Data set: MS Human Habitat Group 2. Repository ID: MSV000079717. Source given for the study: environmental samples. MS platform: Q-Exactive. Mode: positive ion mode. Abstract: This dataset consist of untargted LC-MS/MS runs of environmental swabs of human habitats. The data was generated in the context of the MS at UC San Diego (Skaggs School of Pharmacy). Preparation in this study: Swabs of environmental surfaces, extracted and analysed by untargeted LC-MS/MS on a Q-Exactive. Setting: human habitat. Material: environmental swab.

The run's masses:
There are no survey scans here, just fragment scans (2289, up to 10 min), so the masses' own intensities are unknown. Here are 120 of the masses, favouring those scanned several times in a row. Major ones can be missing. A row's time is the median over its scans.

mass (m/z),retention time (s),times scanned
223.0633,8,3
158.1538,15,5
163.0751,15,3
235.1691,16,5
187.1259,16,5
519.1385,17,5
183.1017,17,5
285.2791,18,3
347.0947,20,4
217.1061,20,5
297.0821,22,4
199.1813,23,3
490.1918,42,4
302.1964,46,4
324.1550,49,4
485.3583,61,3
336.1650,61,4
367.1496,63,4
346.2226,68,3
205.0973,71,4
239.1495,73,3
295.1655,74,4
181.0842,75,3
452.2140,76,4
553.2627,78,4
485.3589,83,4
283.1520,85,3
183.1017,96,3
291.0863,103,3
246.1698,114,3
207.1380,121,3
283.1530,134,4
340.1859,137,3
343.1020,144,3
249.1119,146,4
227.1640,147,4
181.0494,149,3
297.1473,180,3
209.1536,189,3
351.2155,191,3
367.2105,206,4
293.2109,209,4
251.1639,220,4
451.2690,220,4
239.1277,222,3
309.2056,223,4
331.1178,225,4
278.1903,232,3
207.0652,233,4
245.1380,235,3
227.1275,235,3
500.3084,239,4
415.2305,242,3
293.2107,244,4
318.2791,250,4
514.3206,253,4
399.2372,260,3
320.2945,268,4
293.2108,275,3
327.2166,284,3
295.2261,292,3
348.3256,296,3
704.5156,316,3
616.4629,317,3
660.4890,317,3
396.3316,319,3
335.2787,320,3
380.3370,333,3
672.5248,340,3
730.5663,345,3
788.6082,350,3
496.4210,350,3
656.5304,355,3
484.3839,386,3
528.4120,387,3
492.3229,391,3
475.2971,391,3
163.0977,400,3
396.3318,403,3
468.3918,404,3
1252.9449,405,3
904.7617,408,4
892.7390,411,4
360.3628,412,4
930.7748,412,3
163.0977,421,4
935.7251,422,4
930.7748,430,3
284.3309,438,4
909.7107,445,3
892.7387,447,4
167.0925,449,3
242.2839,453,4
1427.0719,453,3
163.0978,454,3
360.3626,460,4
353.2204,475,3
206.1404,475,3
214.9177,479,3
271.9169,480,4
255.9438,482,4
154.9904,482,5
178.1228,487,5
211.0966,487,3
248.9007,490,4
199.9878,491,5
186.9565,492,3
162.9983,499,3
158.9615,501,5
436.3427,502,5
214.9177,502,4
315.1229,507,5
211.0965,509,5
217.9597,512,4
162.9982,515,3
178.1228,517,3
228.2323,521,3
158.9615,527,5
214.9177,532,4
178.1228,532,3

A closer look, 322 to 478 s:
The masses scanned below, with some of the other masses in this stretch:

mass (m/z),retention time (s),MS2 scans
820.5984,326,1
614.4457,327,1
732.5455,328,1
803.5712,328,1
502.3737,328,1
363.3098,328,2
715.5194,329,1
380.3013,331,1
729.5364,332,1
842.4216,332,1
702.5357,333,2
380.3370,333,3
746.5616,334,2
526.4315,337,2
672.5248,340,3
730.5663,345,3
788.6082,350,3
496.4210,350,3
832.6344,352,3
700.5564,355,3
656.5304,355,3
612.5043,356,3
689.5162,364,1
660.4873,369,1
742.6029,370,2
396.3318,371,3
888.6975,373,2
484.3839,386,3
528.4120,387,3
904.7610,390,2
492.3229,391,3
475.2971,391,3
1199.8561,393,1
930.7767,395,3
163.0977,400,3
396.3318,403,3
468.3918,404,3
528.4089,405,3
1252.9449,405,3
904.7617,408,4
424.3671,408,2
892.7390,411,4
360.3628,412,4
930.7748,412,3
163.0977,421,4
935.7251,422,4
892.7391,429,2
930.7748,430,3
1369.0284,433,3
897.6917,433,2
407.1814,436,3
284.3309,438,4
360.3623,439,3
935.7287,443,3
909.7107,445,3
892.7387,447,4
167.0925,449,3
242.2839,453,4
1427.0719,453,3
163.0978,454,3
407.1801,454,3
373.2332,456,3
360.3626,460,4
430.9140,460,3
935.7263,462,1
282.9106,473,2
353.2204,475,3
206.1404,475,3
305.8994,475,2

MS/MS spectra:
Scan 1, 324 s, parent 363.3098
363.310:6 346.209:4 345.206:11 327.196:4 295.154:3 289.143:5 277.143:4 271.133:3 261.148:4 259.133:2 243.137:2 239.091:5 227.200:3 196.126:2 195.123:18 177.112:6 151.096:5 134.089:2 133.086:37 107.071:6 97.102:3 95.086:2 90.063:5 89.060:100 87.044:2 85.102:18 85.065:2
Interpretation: Tentatively 3,6,9,12-Tetraoxatetracosan-1-ol, CCCCCCCCCCCCOCCOCCOCCOCCO or a related isomer (C20H42O5, [M+H]+). Confidence 0.56. Likely class: Organooxygen compounds.
Peaks: 85.102 C6H13+; 107.071 C4H11O3+; 151.096 C6H15O4+; 195.123 C8H19O5+; 363.310 precursor
Possible structures for C20H42O5 [M+H]+ (probability): 3,6,9,12-Tetraoxatetracosan-1-ol, CCCCCCCCCCCCOCCOCCOCCOCCO (0.29); 2-[2-[2-[2-(3-methylundecoxy)ethoxy]ethoxy]ethoxy]ethanol, CCCCCCCCC(C)CCOCCOCCOCCOCCO (0.03); none of these (0.68)

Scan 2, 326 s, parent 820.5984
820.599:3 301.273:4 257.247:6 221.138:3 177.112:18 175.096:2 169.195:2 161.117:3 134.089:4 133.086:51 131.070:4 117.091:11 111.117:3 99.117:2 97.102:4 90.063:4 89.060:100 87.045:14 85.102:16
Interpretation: Tentatively CCCCCCCCCCCCOCCOCCOCCOCCOCCOCCOCCOCCOCCOCCOCCOCCOCCOCCO or a related isomer (C40H82O15, [M+NH4]+). Confidence 0.56. Likely class: Organooxygen compounds.
Peaks: 85.102 C6H13+; 87.045 C4H7O2+; 89.060 C4H9O2+; 117.091 C6H13O2+; 131.070 C6H11O3+; 177.112 C8H17O4+; 257.247 C16H33O2+; 820.599 precursor

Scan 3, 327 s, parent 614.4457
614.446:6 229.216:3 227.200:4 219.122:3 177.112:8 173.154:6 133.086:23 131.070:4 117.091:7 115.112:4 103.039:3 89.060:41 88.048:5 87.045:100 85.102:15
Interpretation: Likely formula C30H60O11 ([M+NH4]+, ion C30H64NO11+). Confidence 0.99. Likely class: Carboxylic acids and derivatives.
Peaks: 85.102 C6H13+; 87.045 C4H7O2+; 89.060 C4H9O2+; 117.091 C6H13O2+; 131.070 C6H11O3+; 173.154 C10H21O2+; 177.112 C8H17O4+; 614.446 precursor
Possible structures for C30H60O11 [M+NH4]+ (probability): CCCCCCCCCCOCCOCCOCCOCCOCCOCCOCCOCCOCCOC(C)=O (0.49); none of these (0.51)

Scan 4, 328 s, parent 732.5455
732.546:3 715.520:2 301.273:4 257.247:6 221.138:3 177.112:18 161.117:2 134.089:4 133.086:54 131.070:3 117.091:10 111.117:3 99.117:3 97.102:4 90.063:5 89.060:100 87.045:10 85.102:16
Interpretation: Tentatively CCCCCCCCCCCCOCCOCCOCCOCCOCCOCCOCCOCCOCCOCCOCCOCCO or a related isomer (C36H74O13, [M+NH4]+). Confidence 0.55. Likely class: Organooxygen compounds.
Peaks: 85.102 C6H13+; 87.045 C4H7O2+; 89.060 C4H9O2+; 97.102 C7H13+; 117.091 C6H13O2+; 177.112 C8H17O4+; 257.247 C16H33O2+; 732.546 precursor

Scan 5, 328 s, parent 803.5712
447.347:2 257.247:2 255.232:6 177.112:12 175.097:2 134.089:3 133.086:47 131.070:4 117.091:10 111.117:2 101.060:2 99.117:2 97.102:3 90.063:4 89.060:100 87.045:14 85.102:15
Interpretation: Comes out with scan 2, and together they fit one molecule, C40H82O15, as [M+NH4]+ there and [M+H]+ here. The ion is then C40H83O15+.
Peaks: 85.102 C6H13+; 87.045 C4H7O2+; 89.060 C4H9O2+; 117.091 C6H13O2+; 131.070 C6H11O3+; 177.112 C8H17O4+; 255.232 C16H31O2+

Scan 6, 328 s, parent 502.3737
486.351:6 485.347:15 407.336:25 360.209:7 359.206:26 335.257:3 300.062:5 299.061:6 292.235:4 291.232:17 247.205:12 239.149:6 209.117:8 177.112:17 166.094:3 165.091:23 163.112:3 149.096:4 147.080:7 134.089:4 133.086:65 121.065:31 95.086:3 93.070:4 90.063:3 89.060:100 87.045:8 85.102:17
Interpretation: Composition C27H52NO7+; not identified further. Confidence 1.00. Likely class: Benzene and substituted derivatives.
Peaks: 85.102 C6H13+; 87.045 C4H7O2+; 93.070 C7H9+; 121.065 C8H9O+; 147.080 C10H11O+; 165.091 C10H13O2+; 209.117 C12H17O3+; 239.149 C10H23O6+; 247.205 C17H27O+; 359.206 C18H31O7+; 407.336 C22H47O6+ (C5H5NO lost); 485.347 C27H49O7+ (NH3 lost)

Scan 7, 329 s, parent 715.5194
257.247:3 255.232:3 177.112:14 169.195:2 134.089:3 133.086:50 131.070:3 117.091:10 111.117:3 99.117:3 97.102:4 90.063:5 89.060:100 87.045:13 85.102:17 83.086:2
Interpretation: Comes out with scan 4, and together they fit one molecule, C36H74O13, as [M+NH4]+ there and [M+H]+ here. That would make the ion C36H75O13+.
Peaks: 85.102 C6H13+; 87.045 C4H7O2+; 89.060 C4H9O2+; 117.091 C6H13O2+; 177.112 C8H17O4+

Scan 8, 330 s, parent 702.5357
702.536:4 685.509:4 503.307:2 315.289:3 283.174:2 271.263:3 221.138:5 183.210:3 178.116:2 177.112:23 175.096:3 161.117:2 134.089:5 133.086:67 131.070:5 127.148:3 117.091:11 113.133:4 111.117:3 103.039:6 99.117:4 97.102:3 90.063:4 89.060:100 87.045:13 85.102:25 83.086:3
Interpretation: Likely formula C35H72O12 ([M+NH4]+, ion C35H76NO12+). Confidence 0.92. Likely class: Organooxygen compounds.
Peaks: 85.102 C6H13+; 87.045 C4H7O2+; 89.060 C4H9O2+; 99.117 C7H15+; 103.039 C4H7O3+; 117.091 C6H13O2+; 131.070 C6H11O3+; 177.112 C8H17O4+; 221.138 C10H21O5+; 685.509 C35H73O12+ (NH3 lost); 702.536 precursor

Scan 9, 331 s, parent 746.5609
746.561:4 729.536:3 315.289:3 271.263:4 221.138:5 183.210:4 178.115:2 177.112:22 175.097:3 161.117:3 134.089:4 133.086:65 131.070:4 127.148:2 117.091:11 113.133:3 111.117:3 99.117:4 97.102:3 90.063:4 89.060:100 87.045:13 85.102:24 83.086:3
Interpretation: Tentatively CCCCCCCCCCCCCOCCOCCOCCOCCOCCOCCOCCOCCOCCOCCOCCOCCO or a related isomer (C37H76O13, [M+NH4]+). Confidence 0.51.
Peaks: 85.102 C6H13+; 87.045 C4H7O2+; 89.060 C4H9O2+; 99.117 C7H15+; 117.091 C6H13O2+; 131.070 C6H11O3+; 177.112 C8H17O4+; 221.138 C10H21O5+; 746.561 precursor
Possible structures for C37H76O13 [M+NH4]+ (probability): CCCCCCCCCCCCCOCCOCCOCCOCCOCCOCCOCCOCCOCCOCCOCCOCCO (0.37); CC(C)CCCCCCCCCCOCCOCCOCCOCCOCCOCCOCCOCCOCCOCCOCCOCCO (0.04); none of these (0.59)

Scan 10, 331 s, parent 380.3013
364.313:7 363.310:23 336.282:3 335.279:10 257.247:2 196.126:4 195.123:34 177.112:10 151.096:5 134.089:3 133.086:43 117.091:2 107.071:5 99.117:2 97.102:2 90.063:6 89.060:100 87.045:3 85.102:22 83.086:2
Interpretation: Likely formula C19H38O6 ([M+NH4]+, ion C19H42NO6+). Confidence 0.95. Likely class: Carboxylic acids and derivatives.
Peaks: 85.102 C6H13+; 89.060 C4H9O2+; 107.071 C4H11O3+; 151.096 C6H15O4+; 177.112 C8H17O4+; 195.123 C8H19O5+; 335.279 C18H39O5+ (CH3NO lost)
Possible structures for C19H38O6 [M+NH4]+ (probability): CCCCCCCCCCOCCOCCOCCOCCOC=O (in silico) (0.18); none of these (0.82)

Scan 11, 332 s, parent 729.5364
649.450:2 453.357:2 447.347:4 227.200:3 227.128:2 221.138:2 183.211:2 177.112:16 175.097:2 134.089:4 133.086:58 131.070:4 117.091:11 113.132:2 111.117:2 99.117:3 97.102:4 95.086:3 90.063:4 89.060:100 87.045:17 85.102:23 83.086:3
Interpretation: Appears at about the same time as scan 9, and the two masses fit one molecule, C37H76O13, as [M+NH4]+ there and [M+H]+ here. The ion is then C37H77O13+.
Peaks: 85.102 C6H13+; 87.045 C4H7O2+; 89.060 C4H9O2+; 117.091 C6H13O2+; 177.112 C8H17O4+

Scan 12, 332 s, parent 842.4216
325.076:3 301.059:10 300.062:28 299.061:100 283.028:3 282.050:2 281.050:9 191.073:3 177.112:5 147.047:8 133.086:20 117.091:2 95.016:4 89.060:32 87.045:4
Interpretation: Likely siloxane background ion. Confidence 0.95.

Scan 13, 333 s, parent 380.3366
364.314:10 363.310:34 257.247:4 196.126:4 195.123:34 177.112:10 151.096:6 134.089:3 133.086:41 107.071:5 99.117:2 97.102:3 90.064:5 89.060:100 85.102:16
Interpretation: Appears at about the same time as scan 1, and together they fit one molecule, C20H42O5, as [M+H]+ there and [M+NH4]+ here. [M+NH4]+ of C20H42O5; probably 3,6,9,12-Tetraoxatetracosan-1-ol, CCCCCCCCCCCCOCCOCCOCCOCCO or a near isomer. Confidence 0.73. Likely class: Organooxygen compounds.
Peaks: 85.102 C6H13+; 107.071 C4H11O3+; 151.096 C6H15O4+; 195.123 C8H19O5+; 363.310 C20H43O5+ (NH3 lost)

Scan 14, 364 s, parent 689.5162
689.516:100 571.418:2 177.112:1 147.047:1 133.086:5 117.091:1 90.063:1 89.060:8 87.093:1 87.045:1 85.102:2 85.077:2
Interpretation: Tentatively CCCCCCCCCCCCCCOCC(C)OCC(C)OCC(C)OCC(C)OCCOCCOCCOCCOCCO or a related isomer (C36H74O10, [M+Na]+). Confidence 0.51. Likely class: Organooxygen compounds. Another ion of the same compound would help confirm this.
Peaks: 85.102 C6H13+; 87.045 C4H7O2+; 117.091 C6H13O2+; 571.418 C30H60NaO8+; 689.516 precursor

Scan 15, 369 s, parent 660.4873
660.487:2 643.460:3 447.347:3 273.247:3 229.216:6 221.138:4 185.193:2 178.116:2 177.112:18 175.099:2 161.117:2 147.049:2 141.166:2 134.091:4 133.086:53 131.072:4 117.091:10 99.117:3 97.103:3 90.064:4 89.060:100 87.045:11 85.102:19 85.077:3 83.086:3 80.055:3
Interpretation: Tentatively CCCCCCCCCCOCCOCCOCCOCCOCCOCCOCCOCCOCCOCCOCCO or a related isomer (C32H66O12, [M+NH4]+). Confidence 0.52. Likely class: Organooxygen compounds.
Peaks: 85.102 C6H13+; 87.045 C4H7O2+; 89.060 C4H9O2+; 117.091 C6H13O2+; 177.112 C8H17O4+; 229.216 C14H29O2+; 660.487 precursor
Possible structures for C32H66O12 [M+NH4]+ (probability): CCCCCCCCCCOCCOCCOCCOCCOCCOCCOCCOCCOCCOCCOCCO (0.29); none of these (0.71)

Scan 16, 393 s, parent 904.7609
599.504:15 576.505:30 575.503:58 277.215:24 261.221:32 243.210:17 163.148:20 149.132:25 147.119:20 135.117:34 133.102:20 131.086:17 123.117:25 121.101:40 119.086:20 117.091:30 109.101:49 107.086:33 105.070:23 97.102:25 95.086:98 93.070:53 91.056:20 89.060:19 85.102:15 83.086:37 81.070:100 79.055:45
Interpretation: Tentative composition C53H103NNaO8+. Another ion of the same compound would help confirm this. Confidence 0.66.
Peaks: 79.055 C6H7+; 81.070 C6H9+; 83.086 C6H11+; 85.102 C6H13+; 93.070 C7H9+; 95.086 C7H11+; 97.102 C7H13+; 105.070 C8H9+; 107.086 C8H11+; 109.101 C8H13+; 117.091 C6H13O2+; 119.086 C9H11+; 121.101 C9H13+; 123.117 C9H15+; 131.086 C10H11+; 135.117 C10H15+; 149.132 C11H17+; 163.148 C12H19+; 243.210 C18H27+; 261.221 C18H29O+; 599.504 C37H68NaO4+

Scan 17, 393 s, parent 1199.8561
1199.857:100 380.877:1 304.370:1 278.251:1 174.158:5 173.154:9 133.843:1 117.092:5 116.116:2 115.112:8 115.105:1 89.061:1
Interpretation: Fragments with one fitting formula: 173.154 C10H21O2+, 117.092 C6H13O2+.

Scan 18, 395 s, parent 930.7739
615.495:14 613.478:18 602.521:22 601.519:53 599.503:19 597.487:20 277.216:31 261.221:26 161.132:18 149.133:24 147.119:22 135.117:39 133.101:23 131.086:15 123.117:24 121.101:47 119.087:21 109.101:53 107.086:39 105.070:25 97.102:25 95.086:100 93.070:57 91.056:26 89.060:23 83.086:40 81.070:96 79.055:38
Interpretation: Tentative composition C57H104NO8+.
Peaks: 79.055 C6H7+; 81.070 C6H9+; 83.086 C6H11+; 93.070 C7H9+; 95.086 C7H11+; 97.102 C7H13+; 105.070 C8H9+; 107.086 C8H11+; 109.101 C8H13+; 121.101 C9H13+; 123.117 C9H15+; 131.086 C10H11+; 135.117 C10H15+; 149.133 C11H17+; 161.132 C12H17+; 261.221 C18H29O+; 277.216 C18H29O2+; 597.487 C39H65O4+; 599.503 C39H67O4+; 601.519 C39H69O4+

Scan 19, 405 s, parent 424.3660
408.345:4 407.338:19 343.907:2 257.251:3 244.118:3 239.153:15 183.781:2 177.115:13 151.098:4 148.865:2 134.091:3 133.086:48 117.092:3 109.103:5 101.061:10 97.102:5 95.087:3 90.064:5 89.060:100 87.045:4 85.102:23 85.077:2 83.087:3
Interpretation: Fragments with one fitting formula: 89.060 C4H9O2+, 85.102 C6H13+.

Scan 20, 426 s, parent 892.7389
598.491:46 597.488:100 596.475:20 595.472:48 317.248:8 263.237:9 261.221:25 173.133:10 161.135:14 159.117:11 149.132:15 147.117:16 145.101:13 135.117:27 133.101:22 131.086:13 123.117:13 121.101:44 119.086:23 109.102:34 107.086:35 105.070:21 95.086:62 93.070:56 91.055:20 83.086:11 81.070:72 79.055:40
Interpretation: triacylglycerol; TG 54:8; C57H94O6; [M+NH4]+.
Peaks: 79.055 C6H7+; 81.070 C6H9+; 83.086 C6H11+; 91.055 C7H7+; 93.070 C7H9+; 95.086 C7H11+; 105.070 C8H9+; 107.086 C8H11+; 109.102 C8H13+; 119.086 C9H11+; 121.101 C9H13+; 123.117 C9H15+; 131.086 C10H11+; 135.117 C10H15+; 145.101 C11H13+; 147.117 C11H15+; 149.132 C11H17+; 159.117 C12H15+; 173.133 C13H17+; 261.221 C18H29O+; 263.237 C18H31O+; 317.248 C21H33O2+; 595.472 C39H63O4+; 597.488 C39H65O4+

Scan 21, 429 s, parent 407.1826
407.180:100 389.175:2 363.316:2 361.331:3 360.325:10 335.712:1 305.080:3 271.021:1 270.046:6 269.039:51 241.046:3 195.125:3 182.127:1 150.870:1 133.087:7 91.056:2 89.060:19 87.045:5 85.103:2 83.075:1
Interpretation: Ranked ion formulas (unconfirmed): C20H27N2O7+, score 0.21. Fragments with one fitting formula: 89.060 C4H9O2+.

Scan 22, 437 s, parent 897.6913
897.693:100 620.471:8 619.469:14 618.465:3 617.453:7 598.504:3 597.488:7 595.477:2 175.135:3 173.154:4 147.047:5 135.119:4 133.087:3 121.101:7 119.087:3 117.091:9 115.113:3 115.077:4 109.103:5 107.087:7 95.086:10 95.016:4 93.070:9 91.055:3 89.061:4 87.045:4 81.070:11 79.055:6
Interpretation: Comes out with scan 20, and together they fit one molecule, C57H94O6, as [M+NH4]+ there and [M+Na]+ here. That would make the ion C57H94NaO6+.
Peaks: 79.055 C6H7+; 81.070 C6H9+; 87.045 C4H7O2+; 93.070 C7H9+; 95.086 C7H11+; 117.091 C6H13O2+; 121.101 C9H13+; 173.154 C10H21O2+; 617.453 C39H62NaO4+; 619.469 C39H64NaO4+; 897.693 precursor

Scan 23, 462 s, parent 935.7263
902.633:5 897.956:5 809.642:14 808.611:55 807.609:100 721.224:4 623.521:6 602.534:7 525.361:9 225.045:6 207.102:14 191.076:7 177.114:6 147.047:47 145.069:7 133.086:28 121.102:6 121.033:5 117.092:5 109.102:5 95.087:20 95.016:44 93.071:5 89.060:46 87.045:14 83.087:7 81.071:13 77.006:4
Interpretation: Fragments with one fitting formula: 117.092 C6H13O2+, 89.060 C4H9O2+.

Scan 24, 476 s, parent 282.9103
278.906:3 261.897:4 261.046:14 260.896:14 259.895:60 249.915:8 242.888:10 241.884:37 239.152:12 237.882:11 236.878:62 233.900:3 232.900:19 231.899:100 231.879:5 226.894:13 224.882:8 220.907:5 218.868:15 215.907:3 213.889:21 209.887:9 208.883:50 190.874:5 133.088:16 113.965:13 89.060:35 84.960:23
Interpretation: Likely inorganic or metal-containing ion. Confidence 0.80.

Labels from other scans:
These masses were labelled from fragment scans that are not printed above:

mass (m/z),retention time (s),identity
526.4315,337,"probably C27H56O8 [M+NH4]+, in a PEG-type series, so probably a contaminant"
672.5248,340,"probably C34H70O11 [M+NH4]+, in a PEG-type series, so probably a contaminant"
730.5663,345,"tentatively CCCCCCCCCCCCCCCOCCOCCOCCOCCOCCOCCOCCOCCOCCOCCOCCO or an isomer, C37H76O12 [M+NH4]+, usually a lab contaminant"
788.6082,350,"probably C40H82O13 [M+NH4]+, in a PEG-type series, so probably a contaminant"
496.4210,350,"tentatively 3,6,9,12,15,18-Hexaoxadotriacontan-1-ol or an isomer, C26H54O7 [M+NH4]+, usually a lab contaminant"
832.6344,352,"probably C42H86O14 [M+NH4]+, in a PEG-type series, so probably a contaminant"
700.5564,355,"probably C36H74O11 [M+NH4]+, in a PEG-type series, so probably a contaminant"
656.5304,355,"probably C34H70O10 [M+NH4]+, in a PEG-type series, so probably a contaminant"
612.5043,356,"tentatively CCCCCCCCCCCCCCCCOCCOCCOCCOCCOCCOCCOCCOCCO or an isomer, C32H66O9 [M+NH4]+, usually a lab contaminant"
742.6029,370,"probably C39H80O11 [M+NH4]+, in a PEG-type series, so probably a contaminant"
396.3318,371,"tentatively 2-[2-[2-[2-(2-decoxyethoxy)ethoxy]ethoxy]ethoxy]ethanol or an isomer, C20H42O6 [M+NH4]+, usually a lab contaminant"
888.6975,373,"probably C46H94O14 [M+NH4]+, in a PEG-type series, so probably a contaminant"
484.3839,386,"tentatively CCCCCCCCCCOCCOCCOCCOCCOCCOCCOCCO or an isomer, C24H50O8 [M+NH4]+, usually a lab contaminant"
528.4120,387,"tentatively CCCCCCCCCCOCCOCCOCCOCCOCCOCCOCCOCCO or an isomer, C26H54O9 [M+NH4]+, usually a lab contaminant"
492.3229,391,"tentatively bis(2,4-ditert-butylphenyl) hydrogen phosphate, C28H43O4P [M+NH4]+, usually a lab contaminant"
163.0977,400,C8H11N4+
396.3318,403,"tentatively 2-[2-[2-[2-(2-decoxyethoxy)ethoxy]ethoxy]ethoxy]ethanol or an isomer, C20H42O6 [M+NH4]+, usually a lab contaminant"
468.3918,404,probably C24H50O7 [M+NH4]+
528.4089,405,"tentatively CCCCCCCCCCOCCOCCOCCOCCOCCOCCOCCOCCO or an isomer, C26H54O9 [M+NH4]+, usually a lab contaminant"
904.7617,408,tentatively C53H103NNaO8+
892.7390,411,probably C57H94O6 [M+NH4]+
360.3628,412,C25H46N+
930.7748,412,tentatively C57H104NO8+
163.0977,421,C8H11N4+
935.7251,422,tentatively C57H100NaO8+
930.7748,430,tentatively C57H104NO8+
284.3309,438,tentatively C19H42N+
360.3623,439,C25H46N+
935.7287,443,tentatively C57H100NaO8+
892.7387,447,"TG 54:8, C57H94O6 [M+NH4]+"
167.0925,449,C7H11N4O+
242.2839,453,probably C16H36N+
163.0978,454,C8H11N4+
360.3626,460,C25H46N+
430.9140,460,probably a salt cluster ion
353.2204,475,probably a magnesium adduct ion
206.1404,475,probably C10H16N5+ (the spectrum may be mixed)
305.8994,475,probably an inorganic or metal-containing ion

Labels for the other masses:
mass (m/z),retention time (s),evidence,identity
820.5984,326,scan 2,"tentatively CCCCCCCCCCCCOCCOCCOCCOCCOCCOCCOCCOCCOCCOCCOCCOCCOCCOCCO or an isomer, C40H82O15 [M+NH4]+, usually a lab contaminant"
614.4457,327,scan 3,probably C30H60O11 [M+NH4]+
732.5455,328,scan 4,"tentatively CCCCCCCCCCCCOCCOCCOCCOCCOCCOCCOCCOCCOCCOCCOCCOCCO or an isomer, C36H74O13 [M+NH4]+, usually a lab contaminant"
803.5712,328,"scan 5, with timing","probably [M+H]+ of the molecule that gives 820.5984 (C40H82O15), usually a lab contaminant"
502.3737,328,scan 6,"C27H52NO7+, in a PEG-type series, so probably a contaminant"
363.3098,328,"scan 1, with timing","probably [M+H]+ of the molecule that gives 380.3370 (likely 3,6,9,12-Tetraoxatetracosan-1-ol or an isomer), usually a lab contaminant"
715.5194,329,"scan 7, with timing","probably [M+H]+ of the molecule that gives 732.5455 (C36H74O13), usually a lab contaminant"
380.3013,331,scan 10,probably C19H38O6 [M+NH4]+
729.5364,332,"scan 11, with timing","probably [M+H]+ of the molecule that gives 746.5616 (C37H76O13), usually a lab contaminant"
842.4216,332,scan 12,probably a siloxane background ion
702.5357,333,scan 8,probably C35H72O12 [M+NH4]+
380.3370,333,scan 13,"likely 3,6,9,12-Tetraoxatetracosan-1-ol or an isomer, C20H42O5 [M+NH4]+, usually a lab contaminant"
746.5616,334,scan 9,"tentatively CCCCCCCCCCCCCOCCOCCOCCOCCOCCOCCOCCOCCOCCOCCOCCOCCO or an isomer, C37H76O13 [M+NH4]+, usually a lab contaminant"
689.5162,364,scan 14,"tentatively CCCCCCCCCCCCCCOCC(C)OCC(C)OCC(C)OCC(C)OCCOCCOCCOCCOCCO or an isomer, C36H74O10 [M+Na]+, usually a lab contaminant"
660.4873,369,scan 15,"tentatively CCCCCCCCCCOCCOCCOCCOCCOCCOCCOCCOCCOCCOCCOCCO or an isomer, C32H66O12 [M+NH4]+, usually a lab contaminant"
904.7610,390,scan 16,tentatively C53H103NNaO8+
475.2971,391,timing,"probably [M+H]+ of the molecule that gives 492.3229 (C28H43O4P), usually a lab contaminant"
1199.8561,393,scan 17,unassigned
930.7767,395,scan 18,tentatively C57H104NO8+
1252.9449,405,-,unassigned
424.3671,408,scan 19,unassigned
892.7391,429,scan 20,"TG 54:8, C57H94O6 [M+NH4]+"
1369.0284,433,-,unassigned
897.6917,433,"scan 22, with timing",probably [M+Na]+ of the molecule that gives 892.7391 (TG 54:8)
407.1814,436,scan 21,unassigned
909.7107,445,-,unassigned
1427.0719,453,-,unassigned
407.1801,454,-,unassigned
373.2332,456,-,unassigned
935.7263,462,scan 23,unassigned
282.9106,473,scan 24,probably an inorganic or metal-containing ion

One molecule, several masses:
- At 326 s, 2 masses probably come from one molecule, tentatively CCCCCCCCCCCCOCCOCCOCCOCCOCCOCCOCCOCCOCCOCCOCCOCCOCCOCCO or an isomer (C40H82O15), usually a lab contaminant: 820.5984 [M+NH4]+ and 803.5712 [M+H]+.
- At 328 s, 2 masses probably come from one molecule, tentatively CCCCCCCCCCCCOCCOCCOCCOCCOCCOCCOCCOCCOCCOCCOCCOCCO or an isomer (C36H74O13), usually a lab contaminant: 732.5455 [M+NH4]+ and 715.5194 [M+H]+.
- At 333 s, 2 masses probably come from one molecule, likely 3,6,9,12-Tetraoxatetracosan-1-ol or an isomer (C20H42O5), usually a lab contaminant: 380.3370 [M+NH4]+ and 363.3098 [M+H]+.
- At 334 s, 2 masses probably come from one molecule, tentatively CCCCCCCCCCCCCOCCOCCOCCOCCOCCOCCOCCOCCOCCOCCOCCOCCO or an isomer (C37H76O13), usually a lab contaminant: 746.5616 [M+NH4]+ and 729.5364 [M+H]+.
- At 391 s, 2 masses probably come from one molecule, tentatively bis(2,4-ditert-butylphenyl) hydrogen phosphate (C28H43O4P), usually a lab contaminant: 492.3229 [M+NH4]+ and 475.2971 [M+H]+.
- At 429 s, 2 masses probably come from one molecule, TG 54:8 (C57H94O6): 892.7391 [M+NH4]+ and 897.6917 [M+Na]+.